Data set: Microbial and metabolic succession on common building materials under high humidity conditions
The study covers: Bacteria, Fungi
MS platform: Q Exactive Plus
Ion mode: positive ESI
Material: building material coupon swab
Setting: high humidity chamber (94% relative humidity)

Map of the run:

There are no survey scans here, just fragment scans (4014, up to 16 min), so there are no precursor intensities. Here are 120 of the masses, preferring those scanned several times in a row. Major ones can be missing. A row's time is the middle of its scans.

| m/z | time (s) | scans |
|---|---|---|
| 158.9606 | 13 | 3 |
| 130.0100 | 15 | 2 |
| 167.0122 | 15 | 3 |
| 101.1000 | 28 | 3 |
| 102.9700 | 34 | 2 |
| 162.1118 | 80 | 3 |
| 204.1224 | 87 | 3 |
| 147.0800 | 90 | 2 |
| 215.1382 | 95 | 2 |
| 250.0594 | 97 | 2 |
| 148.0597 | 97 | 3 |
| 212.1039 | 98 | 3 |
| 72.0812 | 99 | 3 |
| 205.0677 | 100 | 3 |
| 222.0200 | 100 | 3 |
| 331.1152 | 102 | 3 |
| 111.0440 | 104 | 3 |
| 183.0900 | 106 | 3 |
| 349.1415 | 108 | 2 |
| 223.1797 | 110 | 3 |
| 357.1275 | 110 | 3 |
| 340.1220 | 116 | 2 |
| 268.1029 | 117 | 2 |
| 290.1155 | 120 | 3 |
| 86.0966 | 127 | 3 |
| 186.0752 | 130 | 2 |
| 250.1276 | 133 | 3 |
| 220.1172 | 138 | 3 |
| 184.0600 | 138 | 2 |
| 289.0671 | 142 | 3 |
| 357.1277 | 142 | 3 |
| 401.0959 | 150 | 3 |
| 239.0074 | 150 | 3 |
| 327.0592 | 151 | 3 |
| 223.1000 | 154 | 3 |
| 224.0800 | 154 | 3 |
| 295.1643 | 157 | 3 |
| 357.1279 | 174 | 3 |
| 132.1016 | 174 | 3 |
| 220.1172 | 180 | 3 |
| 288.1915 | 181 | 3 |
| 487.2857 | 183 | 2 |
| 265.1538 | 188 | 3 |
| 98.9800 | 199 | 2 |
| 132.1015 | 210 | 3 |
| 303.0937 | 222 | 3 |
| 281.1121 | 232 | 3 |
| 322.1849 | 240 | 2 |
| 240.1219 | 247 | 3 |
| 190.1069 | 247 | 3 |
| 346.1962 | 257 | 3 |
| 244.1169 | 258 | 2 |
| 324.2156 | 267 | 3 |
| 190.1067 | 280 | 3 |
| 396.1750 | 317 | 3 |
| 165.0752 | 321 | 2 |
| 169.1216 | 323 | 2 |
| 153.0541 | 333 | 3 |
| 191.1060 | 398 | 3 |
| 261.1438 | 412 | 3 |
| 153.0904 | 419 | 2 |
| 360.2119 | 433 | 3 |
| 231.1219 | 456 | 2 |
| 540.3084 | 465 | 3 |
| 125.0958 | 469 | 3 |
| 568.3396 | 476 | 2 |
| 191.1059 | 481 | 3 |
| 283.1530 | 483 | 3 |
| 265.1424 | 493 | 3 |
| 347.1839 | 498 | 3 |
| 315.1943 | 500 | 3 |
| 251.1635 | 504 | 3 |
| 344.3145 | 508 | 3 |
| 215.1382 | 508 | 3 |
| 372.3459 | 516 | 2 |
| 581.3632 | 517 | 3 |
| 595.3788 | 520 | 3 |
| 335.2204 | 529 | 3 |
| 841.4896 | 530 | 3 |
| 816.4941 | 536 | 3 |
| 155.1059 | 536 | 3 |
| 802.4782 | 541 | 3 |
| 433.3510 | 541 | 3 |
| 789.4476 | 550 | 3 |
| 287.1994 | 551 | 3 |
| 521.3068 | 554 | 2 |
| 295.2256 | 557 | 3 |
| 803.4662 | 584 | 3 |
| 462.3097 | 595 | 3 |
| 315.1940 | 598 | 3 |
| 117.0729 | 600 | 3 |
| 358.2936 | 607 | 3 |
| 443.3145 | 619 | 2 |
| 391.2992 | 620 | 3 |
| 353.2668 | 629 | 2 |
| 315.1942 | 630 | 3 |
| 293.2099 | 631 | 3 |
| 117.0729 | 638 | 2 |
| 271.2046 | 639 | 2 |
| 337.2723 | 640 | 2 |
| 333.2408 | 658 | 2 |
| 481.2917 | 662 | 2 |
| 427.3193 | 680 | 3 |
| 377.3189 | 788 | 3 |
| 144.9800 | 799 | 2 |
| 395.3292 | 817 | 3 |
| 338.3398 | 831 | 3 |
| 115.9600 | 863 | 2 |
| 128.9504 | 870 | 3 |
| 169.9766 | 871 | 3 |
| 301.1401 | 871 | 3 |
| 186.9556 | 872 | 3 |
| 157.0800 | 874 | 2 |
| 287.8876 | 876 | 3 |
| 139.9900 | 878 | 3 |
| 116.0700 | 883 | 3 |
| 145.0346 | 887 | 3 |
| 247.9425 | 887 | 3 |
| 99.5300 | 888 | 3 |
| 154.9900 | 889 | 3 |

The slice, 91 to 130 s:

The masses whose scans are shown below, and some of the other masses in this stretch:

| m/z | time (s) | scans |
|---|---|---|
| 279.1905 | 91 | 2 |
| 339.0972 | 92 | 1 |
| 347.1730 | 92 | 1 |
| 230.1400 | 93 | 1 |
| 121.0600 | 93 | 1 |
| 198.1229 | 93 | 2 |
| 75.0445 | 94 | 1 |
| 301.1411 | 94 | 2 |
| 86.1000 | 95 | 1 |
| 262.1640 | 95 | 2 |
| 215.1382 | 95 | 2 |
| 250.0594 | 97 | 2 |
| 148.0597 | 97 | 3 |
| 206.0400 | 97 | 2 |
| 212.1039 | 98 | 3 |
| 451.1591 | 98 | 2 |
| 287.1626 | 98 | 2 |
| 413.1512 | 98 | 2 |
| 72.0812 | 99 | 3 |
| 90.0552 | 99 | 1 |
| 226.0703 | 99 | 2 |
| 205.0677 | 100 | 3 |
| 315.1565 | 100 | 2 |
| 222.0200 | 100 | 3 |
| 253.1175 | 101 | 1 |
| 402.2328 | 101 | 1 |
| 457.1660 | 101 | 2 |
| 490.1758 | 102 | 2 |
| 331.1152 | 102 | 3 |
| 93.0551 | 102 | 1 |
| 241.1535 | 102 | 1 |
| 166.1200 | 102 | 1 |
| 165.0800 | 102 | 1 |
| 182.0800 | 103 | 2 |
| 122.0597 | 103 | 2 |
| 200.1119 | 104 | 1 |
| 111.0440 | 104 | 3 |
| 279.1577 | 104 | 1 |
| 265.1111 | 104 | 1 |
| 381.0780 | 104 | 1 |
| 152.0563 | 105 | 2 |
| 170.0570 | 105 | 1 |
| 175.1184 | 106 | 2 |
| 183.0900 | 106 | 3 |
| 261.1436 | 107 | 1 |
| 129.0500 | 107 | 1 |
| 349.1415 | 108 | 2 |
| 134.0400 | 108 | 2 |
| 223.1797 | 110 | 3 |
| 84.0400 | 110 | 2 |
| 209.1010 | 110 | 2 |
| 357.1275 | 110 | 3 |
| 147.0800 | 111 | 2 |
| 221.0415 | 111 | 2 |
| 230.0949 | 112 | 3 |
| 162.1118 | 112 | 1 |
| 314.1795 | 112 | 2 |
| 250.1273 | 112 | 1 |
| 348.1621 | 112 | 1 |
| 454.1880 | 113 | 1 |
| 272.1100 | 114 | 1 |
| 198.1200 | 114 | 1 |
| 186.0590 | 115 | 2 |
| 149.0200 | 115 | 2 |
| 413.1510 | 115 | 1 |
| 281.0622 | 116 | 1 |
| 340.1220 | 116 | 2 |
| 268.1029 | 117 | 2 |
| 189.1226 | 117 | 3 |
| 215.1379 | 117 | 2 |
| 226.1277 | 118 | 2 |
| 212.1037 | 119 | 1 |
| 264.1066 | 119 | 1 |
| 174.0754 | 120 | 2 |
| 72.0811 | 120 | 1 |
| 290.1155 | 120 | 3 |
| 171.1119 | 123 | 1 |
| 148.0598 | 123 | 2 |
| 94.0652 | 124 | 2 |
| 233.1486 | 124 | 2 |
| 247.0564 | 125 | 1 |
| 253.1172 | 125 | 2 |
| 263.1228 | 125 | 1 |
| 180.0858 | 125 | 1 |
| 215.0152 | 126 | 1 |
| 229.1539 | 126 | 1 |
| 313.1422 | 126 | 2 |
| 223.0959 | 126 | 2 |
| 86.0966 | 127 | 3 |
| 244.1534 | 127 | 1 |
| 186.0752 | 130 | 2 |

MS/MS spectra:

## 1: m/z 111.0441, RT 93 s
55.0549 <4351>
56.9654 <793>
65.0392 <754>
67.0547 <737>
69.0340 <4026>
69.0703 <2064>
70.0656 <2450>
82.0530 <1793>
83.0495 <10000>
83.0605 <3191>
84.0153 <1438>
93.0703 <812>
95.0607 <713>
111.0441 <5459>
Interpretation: Precursor loses CO to 83.0495, C2H2O to 69.0340. By mass alone: 83.0495 C5H7O+, 69.0340 C4H5O+, 67.0547 C5H7+, 65.0392 C5H5+. No formula scored well. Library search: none.

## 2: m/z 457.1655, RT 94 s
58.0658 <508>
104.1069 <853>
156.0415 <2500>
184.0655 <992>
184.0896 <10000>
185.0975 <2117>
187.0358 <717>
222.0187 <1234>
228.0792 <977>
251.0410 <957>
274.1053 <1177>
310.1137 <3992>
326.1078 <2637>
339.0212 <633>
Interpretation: Tentative composition C18H29N6O4S2+. Estimated probability 0.52.
Candidates for C18H28N6O4S2 [M+H]+, with the chance of each: C[N+](C)(C)C(Cc1[nH]cnc1SSc1nc[nH]c1CC(C(=O)[O-])[N+](C)(C)C)C(=O)[O-] (0.26); CN(C)C(Cc1ncn(C)c1SSc1c(CC(C(=O)O)N(C)C)ncn1C)C(=O)O (0.15); something else (0.59)
Assigned peaks: 58.0658 = C3H8N+; 104.1069 = C5H14NO+; 156.0415 = C7H8O4+•; 184.0655 = C6H10N5S+; 184.0896 = C8H14N3S+; 228.0792 = C9H14N3O2S+; 326.1078 = C16H16N5OS+

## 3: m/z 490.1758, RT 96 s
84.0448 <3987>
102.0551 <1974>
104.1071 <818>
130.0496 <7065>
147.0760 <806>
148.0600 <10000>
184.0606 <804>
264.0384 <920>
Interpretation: Likely magnesium adduct ion: MgC17H30N4O11+. Estimated probability 0.56.

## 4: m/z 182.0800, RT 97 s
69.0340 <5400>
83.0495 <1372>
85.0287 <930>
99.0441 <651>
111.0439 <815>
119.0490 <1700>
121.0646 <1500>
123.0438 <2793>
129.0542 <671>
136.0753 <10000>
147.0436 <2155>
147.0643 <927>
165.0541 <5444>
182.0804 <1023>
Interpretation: Formula C9H11NO3, ion [M+H]+. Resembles Tyrosine (NC(Cc1ccc(O)cc1)C(=O)O) but not peak for peak; possibly an isomer. Compound class: Organic acids and derivatives / Carboxylic acids and derivatives.
Assigned peaks: 119.0490 = C8H7O+ (CH5NO2 lost); 121.0646 = C8H9O+ (CH3NO2 lost); 123.0438 = C7H7O2+ (C2H5NO lost); 136.0753 = C8H10NO+ (CH2O2 lost); 147.0436 = C9H7O2+ (H2O + NH3 lost); 165.0541 = C9H9O3+ (NH3 lost); 182.0804 = precursor

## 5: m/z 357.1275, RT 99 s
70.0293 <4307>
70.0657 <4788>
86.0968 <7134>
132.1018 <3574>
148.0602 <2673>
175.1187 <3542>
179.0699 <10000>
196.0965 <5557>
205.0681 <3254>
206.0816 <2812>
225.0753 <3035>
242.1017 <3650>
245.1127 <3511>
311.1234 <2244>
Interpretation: Tentative composition C15H21N2O8+. Estimated probability 0.77.
Assigned peaks: 70.0293 = C3H4NO+; 70.0657 = C4H8N+; 86.0968 = C5H12N+; 132.1018 = C6H14NO2+; 148.0602 = C5H10NO4+; 179.0699 = C10H11O3+; 196.0965 = C10H14NO3+; 206.0816 = C11H12NO3+; 225.0753 = C11H13O5+; 242.1017 = C11H16NO5+; 245.1127 = C10H17N2O5+; 311.1234 = C14H19N2O6+ (CH2O2 lost)

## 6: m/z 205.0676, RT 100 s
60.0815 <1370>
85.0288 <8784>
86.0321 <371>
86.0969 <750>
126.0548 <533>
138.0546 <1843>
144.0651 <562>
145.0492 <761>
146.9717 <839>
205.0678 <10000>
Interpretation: [M+Na]+ of C6H14O6; probably Mannitol, OCC(O)C(O)C(O)C(O)CO or a near isomer. Estimated probability 0.88. Class: Organooxygen compounds.
Assigned peaks: 85.0288 = C4H5O2+; 145.0492 = C6H9O4+; 205.0678 = precursor

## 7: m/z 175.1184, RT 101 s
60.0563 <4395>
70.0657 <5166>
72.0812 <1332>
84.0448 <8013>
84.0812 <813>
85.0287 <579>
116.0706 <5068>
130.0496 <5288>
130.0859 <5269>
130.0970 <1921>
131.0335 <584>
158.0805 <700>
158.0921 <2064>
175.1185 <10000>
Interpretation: Composition C6H15N4O2+; not identified further. Estimated probability 1.00.
Assigned peaks: 70.0657 = C4H8N+; 72.0812 = C4H10N+; 84.0448 = C4H6NO+ (C2H9N3O lost); 84.0812 = C5H10N+ (CH5N3O2 lost); 85.0287 = C4H5O2+ (C2H10N4 lost); 116.0706 = C5H10NO2+ (CH5N3 lost); 130.0970 = C5H12N3O+ (CH3NO lost); 158.0921 = C6H12N3O2+ (NH3 lost); 175.1185 = precursor

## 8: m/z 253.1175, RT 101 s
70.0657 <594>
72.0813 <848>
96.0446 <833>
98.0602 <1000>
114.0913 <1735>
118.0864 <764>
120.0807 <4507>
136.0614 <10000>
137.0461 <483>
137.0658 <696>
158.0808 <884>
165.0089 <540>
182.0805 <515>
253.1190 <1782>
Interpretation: Composition C12H17N2O4+; not identified further.

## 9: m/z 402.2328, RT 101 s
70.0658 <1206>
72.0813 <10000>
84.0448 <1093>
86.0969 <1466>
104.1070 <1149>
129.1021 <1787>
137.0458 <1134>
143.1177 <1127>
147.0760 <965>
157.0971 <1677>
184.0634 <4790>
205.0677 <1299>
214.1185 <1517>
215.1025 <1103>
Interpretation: Likely formula C17H31N5O6 ([M+H]+, ion C17H32N5O6+). Estimated probability 0.93.
Assigned peaks: 70.0658 = C4H8N+; 72.0813 = C4H10N+; 84.0448 = C4H6NO+; 86.0969 = C5H12N+; 104.1070 = C5H14NO+; 129.1021 = C6H13N2O+; 137.0458 = C5H5N4O+; 143.1177 = C7H15N2O+; 147.0760 = C5H11N2O3+; 157.0971 = C7H13N2O2+; 184.0634 = C11H8N2O+•; 214.1185 = C9H16N3O3+; 215.1025 = C9H15N2O4+

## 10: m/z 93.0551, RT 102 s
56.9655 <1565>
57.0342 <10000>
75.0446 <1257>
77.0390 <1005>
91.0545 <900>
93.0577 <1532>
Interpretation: Precursor loses H2O to 75.0446, 2 H2O to 57.0342. By mass alone: 75.0446 C3H7O2+. No formula scored well. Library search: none.

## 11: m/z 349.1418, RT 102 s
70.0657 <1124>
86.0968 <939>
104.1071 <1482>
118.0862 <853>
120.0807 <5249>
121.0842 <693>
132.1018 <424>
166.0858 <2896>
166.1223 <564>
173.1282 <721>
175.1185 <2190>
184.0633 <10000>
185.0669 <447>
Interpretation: By mass alone: 173.1282 C8H17N2O2+, 166.1223 C10H16NO+, 120.0807 C8H10N+, 118.0862 C5H12NO2+, 104.1071 C5H14NO+, 86.0968 C5H12N+, 70.0657 C4H8N+. No formula scored well. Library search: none.

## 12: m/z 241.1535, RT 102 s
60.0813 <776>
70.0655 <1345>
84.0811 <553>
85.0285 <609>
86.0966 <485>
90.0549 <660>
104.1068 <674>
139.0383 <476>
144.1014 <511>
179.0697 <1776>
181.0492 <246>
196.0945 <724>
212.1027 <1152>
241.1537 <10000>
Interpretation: Composition C12H21N2O3+; not identified further. A better scan would help confirm this. Estimated probability 0.95.
Assigned peaks: 60.0813 = C3H10N+; 70.0655 = C4H8N+; 84.0811 = C5H10N+; 85.0285 = C4H5O2+; 86.0966 = C5H12N+; 90.0549 = C3H8NO2+; 104.1068 = C5H14NO+; 139.0383 = C7H7O3+; 144.1014 = C7H14NO2+ (C5H7NO lost); 241.1537 = precursor

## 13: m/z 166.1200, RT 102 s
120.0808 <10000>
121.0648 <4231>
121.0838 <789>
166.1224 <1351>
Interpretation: Composition C10H16NO+; not identified further. Estimated probability 0.92.
Assigned peaks: 120.0808 = C8H10N+ (C2H6O lost); 121.0648 = C8H9O+ (C2H7N lost); 166.1224 = precursor

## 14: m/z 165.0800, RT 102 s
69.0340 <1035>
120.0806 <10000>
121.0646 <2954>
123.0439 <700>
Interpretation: By mass alone: 123.0439 C7H7O2+, 121.0646 C8H9O+, 120.0806 C8H10N+. No formula scored well. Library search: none.

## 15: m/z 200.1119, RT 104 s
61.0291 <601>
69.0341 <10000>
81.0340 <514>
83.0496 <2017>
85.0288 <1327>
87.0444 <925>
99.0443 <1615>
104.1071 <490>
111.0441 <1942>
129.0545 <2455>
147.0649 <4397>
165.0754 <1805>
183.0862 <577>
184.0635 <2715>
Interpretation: Elutes with scan 6, and together they fit one molecule, C6H14O6, as [M+Na]+ there and [M+NH4]+ here. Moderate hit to Mannitol, OCC(O)C(O)C(O)C(O)CO; C6H14O6 as [M+NH4]+. The formula is firmer than the structure. Class: Organooxygen compounds.
Assigned peaks: 61.0291 = C2H5O2+; 69.0341 = C4H5O+; 81.0340 = C5H5O+; 83.0496 = C5H7O+; 85.0288 = C4H5O2+; 87.0444 = C4H7O2+; 99.0443 = C5H7O2+; 111.0441 = C6H7O2+; 129.0545 = C6H9O3+; 147.0649 = C6H11O4+ (2 H2O + NH3 lost); 165.0754 = C6H13O5+ (H2O + NH3 lost); 183.0862 = C6H15O6+ (NH3 lost)

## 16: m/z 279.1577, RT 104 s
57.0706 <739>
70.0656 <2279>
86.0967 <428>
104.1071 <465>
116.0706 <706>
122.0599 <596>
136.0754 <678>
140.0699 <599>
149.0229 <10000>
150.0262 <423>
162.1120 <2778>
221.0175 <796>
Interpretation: By mass alone: 116.0706 C5H10NO2+, 70.0656 C4H8N+. No formula scored well. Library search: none.

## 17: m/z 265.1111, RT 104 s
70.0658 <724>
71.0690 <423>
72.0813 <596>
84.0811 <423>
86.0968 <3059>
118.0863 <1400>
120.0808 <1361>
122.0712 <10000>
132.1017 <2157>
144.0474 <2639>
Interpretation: Composition C12H17N4OS+; not identified further. Estimated probability 1.00. Class: Diazines.
Assigned peaks: 70.0658 = C4H8N+; 72.0813 = C4H10N+; 84.0811 = C5H10N+; 86.0968 = C5H12N+; 120.0808 = C8H10N+; 122.0712 = C6H8N3+; 144.0474 = C6H10NOS+

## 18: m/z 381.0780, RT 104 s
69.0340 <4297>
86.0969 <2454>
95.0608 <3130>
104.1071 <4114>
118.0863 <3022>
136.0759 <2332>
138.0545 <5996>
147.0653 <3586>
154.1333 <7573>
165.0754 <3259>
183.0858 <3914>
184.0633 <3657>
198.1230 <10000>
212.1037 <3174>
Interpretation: By mass alone: 154.1333 C8H16N3+, 138.0545 C7H8NO2+, 136.0759 C8H10NO+, 118.0863 C5H12NO2+, 104.1071 C5H14NO+, 95.0608 C5H7N2+, 86.0969 C5H12N+, 69.0340 C4H5O+. No formula scored well. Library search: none.

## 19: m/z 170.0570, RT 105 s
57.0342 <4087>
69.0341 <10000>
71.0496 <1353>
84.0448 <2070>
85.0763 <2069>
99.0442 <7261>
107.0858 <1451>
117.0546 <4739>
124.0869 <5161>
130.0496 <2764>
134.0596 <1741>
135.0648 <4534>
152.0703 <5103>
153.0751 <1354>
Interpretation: Tentative composition C6H13KNO2+. Another ion of the same compound would help confirm this.

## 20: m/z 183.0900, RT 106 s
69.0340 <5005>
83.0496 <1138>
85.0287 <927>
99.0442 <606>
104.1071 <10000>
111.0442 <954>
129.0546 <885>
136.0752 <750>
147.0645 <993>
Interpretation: By mass alone: 129.0546 C6H9O3+, 111.0442 C6H7O2+, 104.1071 C5H14NO+. No formula scored well. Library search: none.

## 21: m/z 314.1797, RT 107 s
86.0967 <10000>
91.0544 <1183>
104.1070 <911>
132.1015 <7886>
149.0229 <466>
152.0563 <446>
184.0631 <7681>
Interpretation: By mass alone: 132.1015 C6H14NO2+, 104.1070 C5H14NO+, 91.0544 C7H7+, 86.0967 C5H12N+. No formula scored well. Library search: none.

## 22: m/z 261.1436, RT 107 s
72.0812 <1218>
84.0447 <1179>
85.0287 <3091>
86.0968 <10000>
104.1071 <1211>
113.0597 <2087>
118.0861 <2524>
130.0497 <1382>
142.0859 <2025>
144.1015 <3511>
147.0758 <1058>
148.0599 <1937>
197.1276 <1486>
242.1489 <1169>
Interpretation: Likely formula C11H20N2O5 ([M+H]+, ion C11H21N2O5+). Estimated probability 0.95. Class: Carboxylic acids and derivatives.
Assigned peaks: 72.0812 = C4H10N+; 84.0447 = C4H6NO+; 85.0287 = C4H5O2+; 86.0968 = C5H12N+; 104.1071 = C5H14NO+; 113.0597 = C6H9O2+; 118.0861 = C5H12NO2+; 130.0497 = C5H8NO3+; 142.0859 = C7H12NO2+; 144.1015 = C7H14NO2+; 147.0758 = C5H11N2O3+; 148.0599 = C5H10NO4+; 197.1276 = C10H17N2O2+ (CH2O2 + H2O lost)

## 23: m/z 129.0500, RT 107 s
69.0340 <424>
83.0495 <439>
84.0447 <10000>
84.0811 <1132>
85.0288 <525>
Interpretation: No formula scored well. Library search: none.

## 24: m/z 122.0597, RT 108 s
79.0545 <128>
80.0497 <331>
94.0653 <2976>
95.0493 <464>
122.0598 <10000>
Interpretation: Composition C7H8NO+; not identified further. Estimated probability 1.00.
Assigned peaks: 79.0545 = C6H7+ (HNCO lost); 80.0497 = C5H6N+ (C2H2O lost); 94.0653 = C6H8N+ (CO lost); 95.0493 = C6H7O+ (HCN lost); 122.0598 = precursor

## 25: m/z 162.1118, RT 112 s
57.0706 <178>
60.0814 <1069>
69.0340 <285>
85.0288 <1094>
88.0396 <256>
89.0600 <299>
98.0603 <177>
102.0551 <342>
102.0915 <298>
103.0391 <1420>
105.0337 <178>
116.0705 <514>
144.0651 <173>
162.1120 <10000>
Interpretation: Composition C7H16NO3+; not identified further. Estimated probability 1.00.
Assigned peaks: 57.0706 = C4H9+; 60.0814 = C3H10N+; 69.0340 = C4H5O+; 85.0288 = C4H5O2+; 88.0396 = C3H6NO2+ (C4H10O lost); 89.0600 = C4H9O2+ (C3H7NO lost); 98.0603 = C5H8NO+; 102.0551 = C4H8NO2+ (C3H8O lost); 102.0915 = C5H12NO+ (C2H4O2 lost); 103.0391 = C4H7O3+ (C3H9N lost); 116.0705 = C5H10NO2+ (C2H6O lost); 162.1120 = precursor

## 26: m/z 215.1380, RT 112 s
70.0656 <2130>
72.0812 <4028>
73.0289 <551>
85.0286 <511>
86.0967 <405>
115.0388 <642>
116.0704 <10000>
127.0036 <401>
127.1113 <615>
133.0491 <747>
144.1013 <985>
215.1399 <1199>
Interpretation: Tentative: Valylproline (C10H18N2O3, [M+H]+), CC(C)C(N)C(=O)N1CCCC1C(=O)O, or a close isomer. Belongs to Organic acids and derivatives > Carboxylic acids and derivatives.
Assigned peaks: 70.0656 = C4H8N+; 72.0812 = C4H10N+; 86.0967 = C5H12N+; 116.0704 = C5H10NO2+ (C5H9NO lost); 215.1399 = precursor

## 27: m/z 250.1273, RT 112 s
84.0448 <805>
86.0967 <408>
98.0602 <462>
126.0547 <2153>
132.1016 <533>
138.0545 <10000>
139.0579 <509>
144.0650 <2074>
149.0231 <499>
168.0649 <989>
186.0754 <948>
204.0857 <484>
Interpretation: Tentatively CCOC1OC(CO)C(O)C(O)C1NC(C)=O (C10H19NO6, [M+H]+). Estimated probability 0.66. Class: Organooxygen compounds.
Candidates for C10H19NO6 [M+H]+, with the chance of each: CCOC1OC(CO)C(O)C(O)C1NC(C)=O (0.66); something else (0.34)
Assigned peaks: 84.0448 = C4H6NO+; 86.0967 = C5H12N+; 98.0602 = C5H8NO+; 126.0547 = C6H8NO2+; 132.1016 = C6H14NO2+; 138.0545 = C7H8NO2+; 144.0650 = C6H10NO3+; 168.0649 = C8H10NO3+; 186.0754 = C8H12NO4+; 204.0857 = C8H14NO5+ (C2H6O lost)

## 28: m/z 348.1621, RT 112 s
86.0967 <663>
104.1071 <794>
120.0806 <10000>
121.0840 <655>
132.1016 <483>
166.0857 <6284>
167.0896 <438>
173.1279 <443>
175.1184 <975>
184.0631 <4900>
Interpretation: By mass alone: 120.0806 C8H10N+, 104.1071 C5H14NO+, 86.0967 C5H12N+. No formula scored well. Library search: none.

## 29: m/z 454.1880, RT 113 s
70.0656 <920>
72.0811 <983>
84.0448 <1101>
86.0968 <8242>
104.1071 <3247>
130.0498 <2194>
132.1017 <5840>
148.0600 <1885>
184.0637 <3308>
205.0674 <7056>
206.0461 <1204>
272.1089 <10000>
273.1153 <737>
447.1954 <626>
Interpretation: Tentative formulas, best first: C22H32NO7S+ 0.70. Under C22H32NO7S+: fragment formulas: 273.1153 C13H21O4S+, 272.1089 C16H18NOS+, 205.0674 C12H13OS+, 184.0637 C5H14NO4S+, 148.0600 C5H10NO4+, 132.1017 C6H14NO2+, 130.0498 C5H8NO3+, 104.1071 C5H14NO+, 86.0968 C5H12N+, 84.0448 C4H6NO+, 72.0811 C4H10N+, 70.0656 C4H8N+. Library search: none.

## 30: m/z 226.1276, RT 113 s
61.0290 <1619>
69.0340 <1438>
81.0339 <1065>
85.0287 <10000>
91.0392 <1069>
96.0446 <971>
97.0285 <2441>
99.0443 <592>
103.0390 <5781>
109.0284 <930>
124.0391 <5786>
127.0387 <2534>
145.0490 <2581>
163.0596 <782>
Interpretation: Composition C8H20NO6+; not identified further. Estimated probability 1.00. Class: Organooxygen compounds.
Assigned peaks: 61.0290 = C2H5O2+; 69.0340 = C4H5O+; 81.0339 = C5H5O+; 85.0287 = C4H5O2+; 91.0392 = C3H7O3+; 97.0285 = C5H5O2+; 99.0443 = C5H7O2+; 103.0390 = C4H7O3+; 109.0284 = C6H5O2+; 127.0387 = C6H7O3+; 145.0490 = C6H9O4+; 163.0596 = C6H11O5+

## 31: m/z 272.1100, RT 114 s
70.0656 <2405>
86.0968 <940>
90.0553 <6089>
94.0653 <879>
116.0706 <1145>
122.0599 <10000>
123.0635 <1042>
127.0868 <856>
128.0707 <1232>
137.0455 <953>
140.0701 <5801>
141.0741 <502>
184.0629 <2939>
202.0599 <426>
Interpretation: Elutes with scan 27, and together they fit one molecule, C10H19NO6, as [M+H]+ there and [M+Na]+ here. So this ion is probably C10H19NNaO6+.
Assigned peaks: 70.0656 = C4H8N+; 86.0968 = C5H12N+; 90.0553 = C3H8NO2+; 94.0653 = C6H8N+; 116.0706 = C5H10NO2+; 122.0599 = C7H8NO+; 128.0707 = C6H10NO2+; 140.0701 = C7H10NO2+

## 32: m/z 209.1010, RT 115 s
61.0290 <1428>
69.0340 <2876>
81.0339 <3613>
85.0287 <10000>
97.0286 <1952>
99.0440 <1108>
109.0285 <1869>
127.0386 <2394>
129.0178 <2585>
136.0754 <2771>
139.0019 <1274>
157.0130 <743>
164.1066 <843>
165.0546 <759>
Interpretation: Likely formula C8H16O6 ([M+H]+, ion C8H17O6+). Estimated probability 0.96. Class: Organooxygen compounds.
Assigned peaks: 61.0290 = C2H5O2+; 69.0340 = C4H5O+; 81.0339 = C5H5O+; 85.0287 = C4H5O2+; 97.0286 = C5H5O2+; 99.0440 = C5H7O2+; 109.0285 = C6H5O2+; 127.0386 = C6H7O3+; 129.0178 = C5H5O4+

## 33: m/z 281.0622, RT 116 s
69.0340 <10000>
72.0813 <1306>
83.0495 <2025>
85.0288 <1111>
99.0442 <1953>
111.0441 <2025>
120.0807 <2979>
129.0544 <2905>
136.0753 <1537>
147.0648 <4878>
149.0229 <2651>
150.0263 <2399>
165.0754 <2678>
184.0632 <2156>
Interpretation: By mass alone: 129.0544 C6H9O3+, 111.0441 C6H7O2+, 99.0442 C5H7O2+, 85.0288 C4H5O2+, 83.0495 C5H7O+, 72.0813 C4H10N+, 69.0340 C4H5O+. No formula scored well. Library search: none.

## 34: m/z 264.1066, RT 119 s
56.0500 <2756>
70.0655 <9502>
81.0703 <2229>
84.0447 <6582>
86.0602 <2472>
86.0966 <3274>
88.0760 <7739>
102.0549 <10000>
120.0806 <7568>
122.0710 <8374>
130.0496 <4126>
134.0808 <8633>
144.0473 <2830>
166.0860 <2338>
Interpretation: Likely formula C10H17NO7 ([M+H]+, ion C10H18NO7+). Estimated probability 0.98. Class: Carboxylic acids and derivatives.
Assigned peaks: 56.0500 = C3H6N+; 70.0655 = C4H8N+; 81.0703 = C6H9+; 84.0447 = C4H6NO+; 86.0602 = C4H8NO+; 86.0966 = C5H12N+; 88.0760 = C4H10NO+; 102.0549 = C4H8NO2+; 120.0806 = C8H10N+; 130.0496 = C5H8NO3+; 134.0808 = C5H12NO3+; 166.0860 = C9H12NO2+

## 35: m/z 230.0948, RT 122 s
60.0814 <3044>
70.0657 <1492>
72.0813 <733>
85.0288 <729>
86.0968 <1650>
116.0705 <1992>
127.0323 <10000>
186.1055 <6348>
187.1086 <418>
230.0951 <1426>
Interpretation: Composition C9H16N3O2S+; not identified further. Estimated probability 1.00. Class: Carboxylic acids and derivatives.
Assigned peaks: 60.0814 = C3H10N+; 70.0657 = C4H8N+; 72.0813 = C4H10N+; 85.0288 = C4H5O2+; 86.0968 = C5H12N+; 116.0705 = C5H10NO2+; 127.0323 = C5H7N2S+; 186.1055 = C8H16N3S+ (CO2 lost); 230.0951 = precursor

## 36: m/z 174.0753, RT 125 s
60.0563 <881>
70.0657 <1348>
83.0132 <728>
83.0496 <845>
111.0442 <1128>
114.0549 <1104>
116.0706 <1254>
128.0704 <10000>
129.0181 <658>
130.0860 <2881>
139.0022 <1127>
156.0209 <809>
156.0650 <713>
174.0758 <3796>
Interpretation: Composition C7H12NO4+; not identified further. Estimated probability 0.99.
Assigned peaks: 70.0657 = C4H8N+; 83.0132 = C4H3O2+ (C3H9NO2 lost); 83.0496 = C5H7O+ (C2H5NO3 lost); 111.0442 = C6H7O2+ (CH5NO2 lost); 114.0549 = C5H8NO2+ (C2H4O2 lost); 116.0706 = C5H10NO2+ (C2H2O2 lost); 128.0704 = C6H10NO2+ (CH2O2 lost); 129.0181 = C5H5O4+ (C2H7N lost); 130.0860 = C6H12NO2+ (CO2 lost); 156.0650 = C7H10NO3+ (H2O lost); 174.0758 = precursor

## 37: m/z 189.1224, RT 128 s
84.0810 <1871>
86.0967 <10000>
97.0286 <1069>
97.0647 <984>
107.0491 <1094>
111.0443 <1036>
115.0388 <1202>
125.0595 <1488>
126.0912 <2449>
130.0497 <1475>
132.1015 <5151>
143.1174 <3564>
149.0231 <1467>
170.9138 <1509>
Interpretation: Likely formula C8H16N2O3 ([M+H]+, ion C8H17N2O3+). Estimated probability 1.00. Class: Carboxylic acids and derivatives.
Candidates for C8H16N2O3 [M+H]+, with the chance of each: Gly-Leu, CC(C)CC(NC(=O)CN)C(=O)O (0.27); Gly-Ile, CCC(C)C(NC(=O)CN)C(=O)O (0.09); something else (0.64)
Assigned peaks: 84.0810 = C5H10N+; 86.0967 = C5H12N+; 97.0286 = C5H5O2+; 97.0647 = C6H9O+ (C2H8N2O2 lost); 107.0491 = C7H7O+; 111.0443 = C6H7O2+; 115.0388 = C5H7O3+ (C3H10N2 lost); 125.0595 = C7H9O2+; 126.0912 = C7H12NO+ (CH5NO2 lost); 130.0497 = C5H8NO3+ (C3H9N lost); 132.1015 = C6H14NO2+ (C2H3NO lost); 143.1174 = C7H15N2O+ (CH2O2 lost)

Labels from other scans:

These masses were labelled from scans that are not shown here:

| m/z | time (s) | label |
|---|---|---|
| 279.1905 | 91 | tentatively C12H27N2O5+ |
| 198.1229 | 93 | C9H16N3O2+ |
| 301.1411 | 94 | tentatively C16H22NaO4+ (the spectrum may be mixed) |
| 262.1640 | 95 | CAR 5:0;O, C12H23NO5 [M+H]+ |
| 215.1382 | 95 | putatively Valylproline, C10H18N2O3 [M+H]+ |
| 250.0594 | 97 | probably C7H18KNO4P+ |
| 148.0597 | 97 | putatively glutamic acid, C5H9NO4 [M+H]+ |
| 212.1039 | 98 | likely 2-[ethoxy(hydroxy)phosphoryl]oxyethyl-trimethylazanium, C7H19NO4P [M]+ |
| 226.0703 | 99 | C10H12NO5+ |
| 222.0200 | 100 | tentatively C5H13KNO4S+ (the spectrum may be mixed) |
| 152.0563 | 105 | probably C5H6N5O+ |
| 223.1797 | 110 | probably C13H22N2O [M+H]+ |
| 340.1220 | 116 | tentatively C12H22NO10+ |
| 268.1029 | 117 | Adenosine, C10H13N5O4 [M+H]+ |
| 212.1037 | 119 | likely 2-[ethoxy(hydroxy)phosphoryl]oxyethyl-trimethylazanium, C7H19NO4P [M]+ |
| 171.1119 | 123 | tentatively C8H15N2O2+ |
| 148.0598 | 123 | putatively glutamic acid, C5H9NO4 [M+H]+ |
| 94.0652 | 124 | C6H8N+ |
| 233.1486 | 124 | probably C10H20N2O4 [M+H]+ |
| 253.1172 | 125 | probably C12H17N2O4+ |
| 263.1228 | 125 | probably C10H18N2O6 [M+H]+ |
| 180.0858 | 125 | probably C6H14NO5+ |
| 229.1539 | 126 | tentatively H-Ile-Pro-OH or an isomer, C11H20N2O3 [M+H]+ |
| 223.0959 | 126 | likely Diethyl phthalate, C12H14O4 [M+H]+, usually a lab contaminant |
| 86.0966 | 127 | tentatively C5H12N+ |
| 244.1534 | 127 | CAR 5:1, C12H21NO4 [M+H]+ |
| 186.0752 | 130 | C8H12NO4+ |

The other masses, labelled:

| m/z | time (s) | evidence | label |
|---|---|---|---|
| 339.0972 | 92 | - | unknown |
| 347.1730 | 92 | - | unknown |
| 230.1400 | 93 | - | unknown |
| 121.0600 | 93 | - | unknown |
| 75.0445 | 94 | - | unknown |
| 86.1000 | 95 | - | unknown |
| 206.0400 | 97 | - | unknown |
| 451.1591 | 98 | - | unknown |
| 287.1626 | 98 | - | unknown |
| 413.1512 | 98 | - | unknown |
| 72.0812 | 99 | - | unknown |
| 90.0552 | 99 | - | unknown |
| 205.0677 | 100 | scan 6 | likely Mannitol or an isomer, C6H14O6 [M+Na]+ |
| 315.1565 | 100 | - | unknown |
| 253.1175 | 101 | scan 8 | probably C12H17N2O4+ |
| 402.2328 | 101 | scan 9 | probably C17H31N5O6 [M+H]+ |
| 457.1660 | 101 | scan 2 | tentatively C18H29N6O4S2+ |
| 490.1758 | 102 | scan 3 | probably a magnesium adduct ion |
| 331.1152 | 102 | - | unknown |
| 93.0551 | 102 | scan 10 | unknown |
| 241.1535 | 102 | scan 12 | probably C12H21N2O3+ |
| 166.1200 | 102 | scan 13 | C10H16NO+ |
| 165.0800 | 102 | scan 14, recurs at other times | unknown (perhaps background, or a peak's tail) |
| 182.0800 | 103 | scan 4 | tentatively Tyrosine or an isomer, C9H11NO3 [M+H]+ |
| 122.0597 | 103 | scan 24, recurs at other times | C7H8NO+ (perhaps background, or a peak's tail) |
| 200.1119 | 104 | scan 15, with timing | probably [M+NH4]+ of the molecule that gives 205.0677 (likely Mannitol or an isomer) |
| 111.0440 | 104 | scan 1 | unknown |
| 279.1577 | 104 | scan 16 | unknown |
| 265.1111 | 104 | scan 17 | C12H17N4OS+ |
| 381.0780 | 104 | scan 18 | unknown |
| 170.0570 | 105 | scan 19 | tentatively C6H13KNO2+ |
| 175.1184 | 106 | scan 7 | C6H15N4O2+ |
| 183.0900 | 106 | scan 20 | unknown |
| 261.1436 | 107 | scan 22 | probably C11H20N2O5 [M+H]+ |
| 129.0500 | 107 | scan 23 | unknown |
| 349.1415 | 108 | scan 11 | unknown |
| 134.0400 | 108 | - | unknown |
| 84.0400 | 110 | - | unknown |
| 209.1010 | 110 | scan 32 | probably C8H16O6 [M+H]+ |
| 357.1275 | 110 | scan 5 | tentatively C15H21N2O8+ |
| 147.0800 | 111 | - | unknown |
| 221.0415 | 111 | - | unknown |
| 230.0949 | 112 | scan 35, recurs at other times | C9H16N3O2S+ (perhaps background, or a peak's tail) |
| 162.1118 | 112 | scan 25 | C7H16NO3+ |
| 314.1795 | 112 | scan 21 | unknown |
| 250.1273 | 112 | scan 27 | tentatively CCOC1OC(CO)C(O)C(O)C1NC(C)=O, C10H19NO6 [M+H]+ |
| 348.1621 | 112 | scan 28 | unknown |
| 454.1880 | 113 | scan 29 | unknown |
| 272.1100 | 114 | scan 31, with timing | probably [M+Na]+ of the molecule that gives 250.1273 (tentatively CCOC1OC(CO)C(O)C(O)C1NC(C)=O) |
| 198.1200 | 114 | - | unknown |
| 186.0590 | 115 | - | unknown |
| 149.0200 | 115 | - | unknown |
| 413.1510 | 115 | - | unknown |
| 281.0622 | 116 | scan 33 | unknown |
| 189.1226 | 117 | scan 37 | probably C8H16N2O3 [M+H]+ |
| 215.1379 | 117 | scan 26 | tentatively Valylproline or an isomer, C10H18N2O3 [M+H]+ |
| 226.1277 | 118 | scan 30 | C8H20NO6+ |
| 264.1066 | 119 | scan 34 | probably C10H17NO7 [M+H]+ |
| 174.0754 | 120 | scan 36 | C7H12NO4+ |
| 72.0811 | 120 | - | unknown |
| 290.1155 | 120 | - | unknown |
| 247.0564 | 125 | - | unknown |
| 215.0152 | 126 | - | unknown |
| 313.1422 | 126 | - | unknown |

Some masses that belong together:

- At 100 s, 2 masses probably come from one molecule, likely Mannitol or an isomer (C6H14O6): 205.0677 [M+Na]+ and 200.1119 [M+NH4]+.
- At 112 s, 2 masses probably come from one molecule, tentatively CCOC1OC(CO)C(O)C(O)C1NC(C)=O (C10H19NO6): 250.1273 [M+H]+ and 272.1100 [M+Na]+.